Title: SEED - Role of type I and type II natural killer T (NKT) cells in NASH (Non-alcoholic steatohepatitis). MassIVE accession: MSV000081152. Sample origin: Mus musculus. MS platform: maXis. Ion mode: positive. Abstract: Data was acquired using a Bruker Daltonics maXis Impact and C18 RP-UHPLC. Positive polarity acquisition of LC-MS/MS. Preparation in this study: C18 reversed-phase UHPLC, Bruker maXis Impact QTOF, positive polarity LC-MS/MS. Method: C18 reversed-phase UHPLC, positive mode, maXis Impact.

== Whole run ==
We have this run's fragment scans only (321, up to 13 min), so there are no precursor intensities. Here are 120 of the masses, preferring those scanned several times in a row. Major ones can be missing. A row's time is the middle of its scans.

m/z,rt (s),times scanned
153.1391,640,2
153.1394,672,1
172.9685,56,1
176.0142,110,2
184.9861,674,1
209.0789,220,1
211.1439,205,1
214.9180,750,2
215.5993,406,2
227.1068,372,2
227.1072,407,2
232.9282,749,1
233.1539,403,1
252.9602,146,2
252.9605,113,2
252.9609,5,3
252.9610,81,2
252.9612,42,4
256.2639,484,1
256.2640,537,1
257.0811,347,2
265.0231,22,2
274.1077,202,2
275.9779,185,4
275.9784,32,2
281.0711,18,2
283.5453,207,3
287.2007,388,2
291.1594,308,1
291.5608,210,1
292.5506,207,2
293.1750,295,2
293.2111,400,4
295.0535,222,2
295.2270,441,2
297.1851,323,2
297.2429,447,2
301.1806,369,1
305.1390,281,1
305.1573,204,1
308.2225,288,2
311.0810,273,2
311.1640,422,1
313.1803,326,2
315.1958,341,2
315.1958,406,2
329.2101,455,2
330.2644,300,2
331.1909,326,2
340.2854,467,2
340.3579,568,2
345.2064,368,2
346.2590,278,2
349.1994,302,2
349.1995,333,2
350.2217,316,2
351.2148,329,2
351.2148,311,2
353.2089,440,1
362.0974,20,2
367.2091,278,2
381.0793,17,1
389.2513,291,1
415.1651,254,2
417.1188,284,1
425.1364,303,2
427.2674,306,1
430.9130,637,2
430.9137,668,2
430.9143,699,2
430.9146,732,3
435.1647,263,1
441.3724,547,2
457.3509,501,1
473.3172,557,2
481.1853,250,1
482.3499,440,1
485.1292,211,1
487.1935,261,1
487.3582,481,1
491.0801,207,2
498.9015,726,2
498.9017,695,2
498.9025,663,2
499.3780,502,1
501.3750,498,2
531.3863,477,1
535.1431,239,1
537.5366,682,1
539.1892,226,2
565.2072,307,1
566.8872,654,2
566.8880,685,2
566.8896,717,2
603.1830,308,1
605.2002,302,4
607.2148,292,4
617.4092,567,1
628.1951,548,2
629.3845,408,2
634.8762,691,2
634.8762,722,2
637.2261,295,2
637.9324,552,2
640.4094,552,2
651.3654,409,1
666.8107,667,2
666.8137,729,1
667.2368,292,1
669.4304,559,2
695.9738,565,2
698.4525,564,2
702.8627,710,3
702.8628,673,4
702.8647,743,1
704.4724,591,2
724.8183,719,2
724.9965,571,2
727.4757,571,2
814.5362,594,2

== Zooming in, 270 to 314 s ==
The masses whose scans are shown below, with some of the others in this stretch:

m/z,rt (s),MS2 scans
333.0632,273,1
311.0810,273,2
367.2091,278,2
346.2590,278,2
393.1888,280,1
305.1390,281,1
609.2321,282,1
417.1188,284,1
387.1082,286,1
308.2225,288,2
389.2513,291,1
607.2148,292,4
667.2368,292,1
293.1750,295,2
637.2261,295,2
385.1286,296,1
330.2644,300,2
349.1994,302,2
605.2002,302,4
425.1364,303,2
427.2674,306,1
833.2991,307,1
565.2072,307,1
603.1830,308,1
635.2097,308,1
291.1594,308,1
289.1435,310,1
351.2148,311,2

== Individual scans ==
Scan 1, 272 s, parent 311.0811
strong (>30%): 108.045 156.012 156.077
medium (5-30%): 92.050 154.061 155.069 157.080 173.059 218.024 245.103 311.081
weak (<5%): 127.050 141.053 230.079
[M+H]+ of C12H14N4O4S, probably Sulfadimethoxine, COc1cc(NS(=O)(=O)c2ccc(N)cc2)nc(OC)n1. Confidence 0.79. Class: Benzene and substituted derivatives.
Chance of each structure for C12H14N4O4S [M+H]+:
- Sulfadimethoxine, COc1cc(NS(=O)(=O)c2ccc(N)cc2)nc(OC)n1 79%
- sulphamoprine, COc1cc(OC)nc(NS(=O)(=O)c2ccc(N)cc2)n1 9%
- Sulfadoxine, COc1ncnc(NS(=O)(=O)c2ccc(N)cc2)c1OC 5%
- other 7%
Peak formulas, by exact mass:
- 92.050: C6H6N+ (*c1ccc(N)cc1)
- 108.045: C6H6NO+
- 154.061: C6H8N3O2+ (*Nc1cc(OC)nc(OC)n1)
- 156.012: C6H6NO2S+ (*S(=O)(=O)c1ccc(N)cc1)
- 156.077: C6H10N3O2+ (*Nc1cc(OC)nc(OC)n1)
- 218.024: C6H8N3O4S+ (*S(=O)(=O)Nc1cc(OC)nc(OC)n1)
- 245.103: C12H13N4O2+
- 311.081: C12H15N4O4S+ (precursor)

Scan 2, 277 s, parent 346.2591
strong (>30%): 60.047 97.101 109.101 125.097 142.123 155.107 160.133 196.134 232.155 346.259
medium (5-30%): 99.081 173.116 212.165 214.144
C18H36NO5+; most likely C18H35NO5 as [M+H]+. No structure assigned. Confidence 0.82.
Peak formulas, by exact mass:
- 97.101: C7H13+
- 99.081: C6H11O+
- 109.101: C8H13+
- 125.097: C8H13O+
- 142.123: C8H16NO+
- 155.107: C9H15O2+
- 160.133: C8H18NO2+
- 212.165: C12H22NO2+
- 214.144: C11H20NO3+
- 232.155: C11H22NO4+
- 346.259: C18H36NO5+ (precursor)

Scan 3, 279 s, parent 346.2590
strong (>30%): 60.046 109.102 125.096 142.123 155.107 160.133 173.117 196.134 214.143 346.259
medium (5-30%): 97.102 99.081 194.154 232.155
C18H36NO5+; most likely C18H35NO5 as [M+H]+. No structure assigned. Confidence 0.82.
Peak formulas, by exact mass:
- 97.102: C7H13+
- 99.081: C6H11O+
- 109.102: C8H13+
- 125.096: C8H13O+
- 142.123: C8H16NO+
- 155.107: C9H15O2+
- 160.133: C8H18NO2+
- 173.117: C9H17O3+
- 214.143: C11H20NO3+
- 232.155: C11H22NO4+
- 346.259: C18H36NO5+ (precursor)

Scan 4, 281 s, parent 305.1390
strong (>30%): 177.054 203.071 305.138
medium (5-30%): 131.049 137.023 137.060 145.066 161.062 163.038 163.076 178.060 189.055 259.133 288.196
C17H21O5+; most likely C17H20O5 as [M+H]+. No structure assigned. Confidence 0.94.
Chance of each structure for C17H20O5 [M+H]+:
- CC1(C(=O)O)CCCC2(C)c3cc(O)c(O)cc3C(=O)CC12 (in silico) 9%
- CC1(C(=O)O)CCCC2(C)c3ccc(O)c(O)c3C(=O)CC12 (in silico) 6%
- other 85%
Peak formulas, by exact mass:
- 131.049: C9H7O+
- 137.023: C7H5O3+
- 137.060: C8H9O2+
- 145.066: C10H9O+
- 163.038: C9H7O3+
- 163.076: C10H11O2+
- 177.054: C10H9O3+
- 189.055: C11H9O3+
- 203.071: C12H11O3+
- 259.133: C16H19O3+
- 305.138: C17H21O5+ (precursor)

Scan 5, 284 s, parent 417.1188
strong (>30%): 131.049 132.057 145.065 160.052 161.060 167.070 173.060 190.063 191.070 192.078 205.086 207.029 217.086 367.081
Tentatively Cleomiscosin C, COc1cc(C2Oc3c(OC)cc4ccc(=O)oc4c3OC2CO)cc(OC)c1O or a related isomer (C21H20O9, [M+H]+). Confidence 0.52.
Chance of each structure for C21H20O9 [M+H]+:
- Cleomiscosin C, COc1cc(C2Oc3c(OC)cc4ccc(=O)oc4c3OC2CO)cc(OC)c1O 21%
- Clemiscosin D, COc1cc(C2Oc3c(c(OC)cc4ccc(=O)oc34)OC2CO)cc(OC)c1O 8%
- Aleuritin, COc1cc(C2Oc3c(OC)cc4oc(=O)ccc4c3OC2CO)cc(OC)c1O 7%
- other 64%
Peak formulas, by exact mass:
- 131.049: C9H7O+
- 132.057: C9H8O+•
- 145.065: C10H9O+
- 160.052: C10H8O2+•
- 161.060: C10H9O2+
- 167.070: C9H11O3+
- 173.060: C11H9O2+
- 190.063: C11H10O3+•
- 191.070: C11H11O3+
- 192.078: C11H12O3+•
- 205.086: C12H13O3+
- 207.029: C10H7O5+
- 217.086: C13H13O3+
- 367.081: C20H15O7+

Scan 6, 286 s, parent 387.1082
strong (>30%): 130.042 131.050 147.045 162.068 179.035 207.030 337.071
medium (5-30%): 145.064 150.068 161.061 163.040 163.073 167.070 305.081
Level 3: C20H18O8 | [M+H]+ | Cleomiscosin A or isomer | COc1cc(C2Oc3c(OC)cc4ccc(=O)oc4c3OC2CO)ccc1O.
Peak formulas, by exact mass:
- 130.042: C9H6O+•
- 131.050: C9H7O+
- 145.064: C10H9O+
- 147.045: C9H7O2+
- 150.068: C9H10O2+•
- 161.061: C10H9O2+
- 162.068: C10H10O2+•
- 163.040: C9H7O3+
- 179.035: C9H7O4+
- 207.030: C10H7O5+
- 337.071: C19H13O6+

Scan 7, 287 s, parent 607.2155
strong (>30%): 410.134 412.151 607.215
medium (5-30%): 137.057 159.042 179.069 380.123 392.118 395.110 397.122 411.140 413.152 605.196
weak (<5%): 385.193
Ion formula probably C31H36NaO11+. Confidence 0.69.
Chance of each structure for C31H36O11 [M+Na]+:
- buddlenol B, COc1cc(C(O)C(CO)Oc2c(OC)cc(C3Oc4c(OC)cc(C=CCO)cc4C3CO)cc2OC)ccc1O 14%
- Hedyotol C, COc1cc(C(O)C(CO)Oc2c(OC)cc(C3OCC4C(c5ccc(O)c(OC)c5)OCC34)cc2OC)ccc1O 8%
- COc1cc(C(O)C(OC)Oc2c(OC)cc(C3OCC4C(c5ccc(O)c(OC)c5)OCC34)cc2OC)ccc1O 6%
- Ficusesquilignan A, COc1cc(C(O)C(CO)Oc2ccc(C3OCC4C(c5cc(OC)c(O)c(OC)c5)OCC34)cc2OC)ccc1O 4%
- COc1cc(C(O)C(CO)Oc2c(OC)cc(C3OC(c4ccc(O)c(OC)c4)C4COCC34)cc2OC)ccc1O 4%
- other 64%
Peak formulas, by exact mass:
- 137.057: C6H10NaO2+
- 159.042: C8H8NaO2+
- 380.123: C20H21NaO6+•
- 395.110: C20H20NaO7+
- 607.215: C31H36NaO11+ (precursor)

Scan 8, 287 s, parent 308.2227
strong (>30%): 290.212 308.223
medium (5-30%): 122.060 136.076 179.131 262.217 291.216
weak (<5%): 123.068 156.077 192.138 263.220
C18H30NO3+; most likely C18H29NO3 as [M+H]+. No structure assigned. Confidence 1.00.
Peak formulas, by exact mass:
- 122.060: C7H8NO+
- 136.076: C8H10NO+
- 179.131: C11H17NO+•
- 192.138: C12H18NO+
- 262.217: C17H28NO+
- 290.212: C18H28NO2+
- 308.223: C18H30NO3+ (precursor)

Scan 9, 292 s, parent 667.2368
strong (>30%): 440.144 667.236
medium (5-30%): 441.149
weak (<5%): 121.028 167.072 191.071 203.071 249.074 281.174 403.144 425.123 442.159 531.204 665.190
Tentatively COc1cc(C(O)C(CO)Oc2c(OC)cc(C3OCC4C(c5cc(OC)c(O)c(OC)c5)OCC34)cc2OC)cc(OC)c1O or a related isomer (C33H40O13, [M+Na]+). Confidence 0.51. Class: Furanoid lignans.
Chance of each structure for C33H40O13 [M+Na]+:
- COc1cc(C(O)C(CO)Oc2c(OC)cc(C3OCC4C(c5cc(OC)c(O)c(OC)c5)OCC34)cc2OC)cc(OC)c1O 22%
- COc1cc(C2OCC3C(c4cc(OC)c(OC(CO)C(O)c5ccc(OC)c(O)c5OC)c(OC)c4)OCC23)cc(OC)c1O 13%
- other 65%
Peak formulas, by exact mass:
- 121.028: C7H5O2+
- 191.071: C11H11O3+
- 203.071: C12H11O3+
- 667.236: C33H40NaO13+ (precursor)

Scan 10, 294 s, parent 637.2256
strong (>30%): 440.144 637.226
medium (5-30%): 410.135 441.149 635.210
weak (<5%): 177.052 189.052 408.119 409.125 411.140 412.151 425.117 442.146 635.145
Tentatively COc1ccc(C(O)C(CO)Oc2c(OC)cc(C3OCC4C(c5cc(OC)c(O)c(OC)c5)OCC34)cc2OC)cc1O or a related isomer (C32H38O12, [M+Na]+). Confidence 0.52. Class: Furanoid lignans.

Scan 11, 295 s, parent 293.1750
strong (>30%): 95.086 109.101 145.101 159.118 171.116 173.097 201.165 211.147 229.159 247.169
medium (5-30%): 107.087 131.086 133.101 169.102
C17H25O4+; most likely C17H24O4 as [M+H]+. No structure assigned. Confidence 0.97.
Chance of each structure for C17H24O4 [M+H]+:
- Aquilarabietic acid K, CC1(C(=O)O)CCCC2(C)C3CCC(=O)CC3C(=O)CC12 37%
- CC1(C(=O)O)CCCC2(C)C3CCC(=O)C(O)=C3CCC12 6%
- CC1(C(=O)O)CCCC2(C)C1CCC13OC1C(=O)CCC23 4%
- other 53%
Peak formulas, by exact mass:
- 95.086: C7H11+
- 107.087: C8H11+
- 109.101: C8H13+
- 131.086: C10H11+
- 133.101: C10H13+
- 145.101: C11H13+
- 159.118: C12H15+
- 171.116: C13H15+
- 173.097: C12H13O+
- 201.165: C15H21+
- 211.147: C16H19+
- 229.159: C16H21O+
- 247.169: C16H23O2+

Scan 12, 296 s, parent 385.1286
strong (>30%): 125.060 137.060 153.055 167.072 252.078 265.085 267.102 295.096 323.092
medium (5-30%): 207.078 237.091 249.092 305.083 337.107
Reads as calcium adduct ion (CaC18H26O5Na+). Confidence 0.63.

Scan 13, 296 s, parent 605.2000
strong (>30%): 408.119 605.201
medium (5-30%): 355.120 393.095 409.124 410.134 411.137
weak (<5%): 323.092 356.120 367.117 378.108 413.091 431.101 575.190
C31H34NaO11+; most likely C31H34O11 as [M+Na]+. No structure assigned. Confidence 0.91. Class: 2-arylbenzofuran flavonoids.
Chance of each structure for C31H34O11 [M+Na]+:
- buddlenol A, COc1cc(C(O)C(CO)Oc2c(OC)cc(C3Oc4c(OC)cc(C=CC=O)cc4C3CO)cc2OC)ccc1O 48%
- other 52%
Peak formulas, by exact mass:
- 323.092: C19H15O5+
- 410.134: C21H23NaO7+•
- 575.190: C30H32NaO10+
- 605.201: C31H34NaO11+ (precursor)

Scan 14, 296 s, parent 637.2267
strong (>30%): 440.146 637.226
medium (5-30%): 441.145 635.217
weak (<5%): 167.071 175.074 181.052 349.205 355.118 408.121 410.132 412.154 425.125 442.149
Ion formula probably C32H38NaO12+. Confidence 0.51. Class: Furanoid lignans.
Chance of each structure for C32H38O12 [M+Na]+:
- COc1cc(C(O)C(CO)Oc2c(OC)cc(C3OC(c4cc(OC)c(O)c(OC)c4)C4COCC34)cc2OC)ccc1O 13%
- buddlenol C, COc1cc(C(O)C(CO)Oc2c(OC)cc(C3OCC4C(c5cc(OC)c(O)c(OC)c5)OCC34)cc2OC)ccc1O 10%
- COc1cc(C2OCC3C(c4cc(OC)c(OC(CO)C(O)c5cccc(O)c5OC)c(OC)c4)OCC23)cc(OC)c1O 8%
- COc1cc(C(O)C(OC)Oc2c(OC)cc(C3OCC4C(c5cc(OC)c(O)c(OC)c5)OCC34)cc2OC)ccc1O 5%
- COc1ccc(C(O)C(CO)Oc2c(OC)cc(C3OCC4C(c5cc(OC)c(O)c(OC)c5)OCC34)cc2OC)cc1O 5%
- other 59%
Peak formulas, by exact mass:
- 167.071: C9H11O3+
- 175.074: C9H12NaO2+
- 355.118: C20H19O6+
- 425.125: C23H21O8+
- 637.226: C32H38NaO12+ (precursor)

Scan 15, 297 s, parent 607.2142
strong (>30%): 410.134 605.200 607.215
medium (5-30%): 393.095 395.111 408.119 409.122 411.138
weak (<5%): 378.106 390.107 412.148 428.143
Composition C31H36NaO11+; not identified further.

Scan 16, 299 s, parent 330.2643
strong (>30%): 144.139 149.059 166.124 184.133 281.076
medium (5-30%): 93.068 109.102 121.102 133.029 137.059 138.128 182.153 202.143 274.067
C18H36NO4+; most likely C18H35NO4 as [M+H]+. No structure assigned. Confidence 0.82.
Peak formulas, by exact mass:
- 109.102: C8H13+
- 121.102: C9H13+
- 137.059: C8H9O2+
- 138.128: C9H16N+
- 144.139: C8H18NO+
- 166.124: C10H16NO+
- 182.153: C11H20NO+
- 184.133: C10H18NO2+
- 202.143: C10H20NO3+

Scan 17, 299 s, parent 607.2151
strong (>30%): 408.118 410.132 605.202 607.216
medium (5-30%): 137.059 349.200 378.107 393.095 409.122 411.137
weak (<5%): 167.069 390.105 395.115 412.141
Composition C31H36NaO11+; not identified further.

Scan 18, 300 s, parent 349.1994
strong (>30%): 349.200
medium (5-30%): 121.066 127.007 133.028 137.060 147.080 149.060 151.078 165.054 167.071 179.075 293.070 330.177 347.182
Ion formula probably C20H29O5+. This spectrum alone may not be enough to confirm it.

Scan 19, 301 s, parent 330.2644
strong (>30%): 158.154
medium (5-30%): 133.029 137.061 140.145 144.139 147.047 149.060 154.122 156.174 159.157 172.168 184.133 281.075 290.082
C18H36NO4+; most likely C18H35NO4 as [M+H]+. No structure assigned. Confidence 0.82.
Peak formulas, by exact mass:
- 137.061: C8H9O2+
- 144.139: C8H18NO+
- 149.060: C9H9O2+
- 154.122: C9H16NO+
- 158.154: C9H20NO+
- 184.133: C10H18NO2+

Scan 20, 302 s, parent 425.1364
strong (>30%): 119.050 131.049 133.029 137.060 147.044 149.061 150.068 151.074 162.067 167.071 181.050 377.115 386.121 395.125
Mass differences fit CH2O to 395.125.

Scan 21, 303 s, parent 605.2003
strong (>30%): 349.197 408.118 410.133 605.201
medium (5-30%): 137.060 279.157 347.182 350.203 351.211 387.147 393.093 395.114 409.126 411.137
Tentatively buddlenol A, COc1cc(C(O)C(CO)Oc2c(OC)cc(C3Oc4c(OC)cc(C=CC=O)cc4C3CO)cc2OC)ccc1O or a related isomer (C31H34O11, [M+Na]+). A better scan would help confirm this. Confidence 0.50.
Chance of each structure for C31H34O11 [M+Na]+:
- buddlenol A, COc1cc(C(O)C(CO)Oc2c(OC)cc(C3Oc4c(OC)cc(C=CC=O)cc4C3CO)cc2OC)ccc1O 36%
- other 64%
Peak formulas, by exact mass:
- 137.060: C8H9O2+
- 279.157: C14H24NaO4+
- 387.147: C21H23O7+
- 393.093: C20H18NaO7+
- 395.114: C22H19O7+
- 408.118: C21H21NaO7+•
- 410.133: C21H23NaO7+•
- 605.201: C31H34NaO11+ (precursor)

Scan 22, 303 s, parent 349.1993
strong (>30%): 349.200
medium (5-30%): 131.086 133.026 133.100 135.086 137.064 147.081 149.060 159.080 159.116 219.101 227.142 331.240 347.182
Ion formula probably C18H30NaO5+. This spectrum alone may not be enough to confirm it.

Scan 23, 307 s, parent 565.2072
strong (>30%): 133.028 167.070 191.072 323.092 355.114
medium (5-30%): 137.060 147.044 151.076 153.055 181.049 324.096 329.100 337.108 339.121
Ion formula probably C31H33O10+. Confidence 0.77.
Peak formulas, by exact mass:
- 133.028: C8H5O2+
- 137.060: C8H9O2+
- 147.044: C9H7O2+
- 151.076: C9H11O2+
- 153.055: C8H9O3+
- 167.070: C9H11O3+
- 181.049: C9H9O4+
- 191.072: C11H11O3+
- 323.092: C19H15O5+
- 329.100: C18H17O6+
- 337.108: C20H17O5+
- 339.121: C20H19O5+

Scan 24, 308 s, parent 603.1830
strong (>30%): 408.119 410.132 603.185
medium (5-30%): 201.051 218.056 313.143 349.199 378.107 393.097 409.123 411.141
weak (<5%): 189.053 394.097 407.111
Ranked ion formulas (unconfirmed): C28H31N2O13+ 0.09.

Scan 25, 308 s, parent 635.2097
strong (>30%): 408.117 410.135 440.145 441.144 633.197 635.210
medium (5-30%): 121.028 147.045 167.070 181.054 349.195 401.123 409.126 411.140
Ion formula probably C32H36NaO12+. Confidence 0.55.
Peak formulas, by exact mass:
- 121.028: C7H5O2+
- 147.045: C9H7O2+
- 167.070: C9H11O3+
- 408.117: C21H21NaO7+•
- 635.210: C32H36NaO12+ (precursor)

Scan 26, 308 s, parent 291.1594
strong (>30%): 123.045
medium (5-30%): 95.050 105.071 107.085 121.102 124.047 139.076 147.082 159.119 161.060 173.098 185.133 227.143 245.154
Composition C17H23O4+; not identified further. Confidence 1.00.
Peak formulas, by exact mass:
- 95.050: C6H7O+
- 105.071: C8H9+
- 107.085: C8H11+
- 121.102: C9H13+
- 123.045: C7H7O2+
- 139.076: C8H11O2+
- 161.060: C10H9O2+
- 185.133: C14H17+
- 227.143: C16H19O+
- 245.154: C16H21O2+

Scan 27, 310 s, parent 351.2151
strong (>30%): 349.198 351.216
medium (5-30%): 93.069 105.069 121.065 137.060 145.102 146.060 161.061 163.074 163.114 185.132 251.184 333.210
Ion formula probably C18H32NaO5+. This spectrum alone may not be enough to confirm it.

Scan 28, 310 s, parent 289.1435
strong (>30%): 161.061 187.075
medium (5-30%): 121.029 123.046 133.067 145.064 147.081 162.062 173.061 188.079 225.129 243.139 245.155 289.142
Tentatively CC1(C(=O)O)CCCC2(C)c3ccc(O)cc3C(=O)CC12 (C17H20O4, [M+H]+). Confidence 0.61. Class: Prenol lipids.
Chance of each structure for C17H20O4 [M+H]+:
- CC1(C(=O)O)CCCC2(C)c3ccc(O)cc3C(=O)CC12 61%
- CC1(C(=O)O)CCCC2(C)c3cc(O)ccc3C(=O)CC12 (in silico) 3%
- other 36%
Peak formulas, by exact mass:
- 121.029: C7H5O2+
- 147.081: C10H11O+
- 161.061: C10H9O2+
- 173.061: C11H9O2+
- 187.075: C12H11O2+
- 225.129: C16H17O+
- 243.139: C16H19O2+
- 245.155: C16H21O2+
- 289.142: C17H21O4+ (precursor)

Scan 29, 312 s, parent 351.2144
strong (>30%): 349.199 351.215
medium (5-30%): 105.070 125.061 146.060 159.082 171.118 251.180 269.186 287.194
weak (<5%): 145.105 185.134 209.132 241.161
Small ions: 171.118 C13H15+, 105.070 C8H9+.

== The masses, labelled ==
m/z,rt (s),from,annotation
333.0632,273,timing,"probably [M+Na]+ of the molecule that gives 311.0810 (likely Sulfadimethoxine), often an added standard"
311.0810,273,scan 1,"likely Sulfadimethoxine, C12H14N4O4S [M+H]+, often an added standard"
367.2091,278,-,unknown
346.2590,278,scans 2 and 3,probably C18H35NO5 [M+H]+
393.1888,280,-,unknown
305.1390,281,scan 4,probably C17H20O5 [M+H]+
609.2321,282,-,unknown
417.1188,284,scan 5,"tentatively Cleomiscosin C or an isomer, C21H20O9 [M+H]+"
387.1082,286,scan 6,"tentatively Cleomiscosin A or an isomer, C20H18O8 [M+H]+"
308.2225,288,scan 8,probably C18H29NO3 [M+H]+
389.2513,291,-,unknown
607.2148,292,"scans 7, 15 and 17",tentatively C31H36NaO11+
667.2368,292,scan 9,"tentatively COc1cc(C(O)C(CO)Oc2c(OC)cc(C3OCC4C(c5cc(OC)c(O)c(OC)c5)OCC34)cc2OC)cc(OC)c1O or an isomer, C33H40O13 [M+Na]+"
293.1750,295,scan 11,probably C17H24O4 [M+H]+
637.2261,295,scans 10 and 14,"tentatively COc1ccc(C(O)C(CO)Oc2c(OC)cc(C3OCC4C(c5cc(OC)c(O)c(OC)c5)OCC34)cc2OC)cc1O or an isomer, C32H38O12 [M+Na]+"
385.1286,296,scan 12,probably a calcium adduct ion
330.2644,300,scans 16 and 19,probably C18H35NO4 [M+H]+
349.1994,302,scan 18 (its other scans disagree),tentatively C20H29O5+
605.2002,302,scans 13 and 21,"tentatively buddlenol A or an isomer, C31H34O11 [M+Na]+"
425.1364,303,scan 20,unknown
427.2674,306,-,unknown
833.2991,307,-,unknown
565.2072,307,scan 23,tentatively C31H33O10+
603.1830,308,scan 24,unknown
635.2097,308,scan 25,tentatively C32H36NaO12+
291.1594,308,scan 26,C17H23O4+
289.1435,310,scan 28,"tentatively CC1(C(=O)O)CCCC2(C)c3ccc(O)cc3C(=O)CC12, C17H20O4 [M+H]+"
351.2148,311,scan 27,tentatively C18H32NaO5+

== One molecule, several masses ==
- At 273 s, 2 masses probably come from one molecule, likely Sulfadimethoxine (C12H14N4O4S), often an added standard: 311.0810 [M+H]+ and 333.0632 [M+Na]+.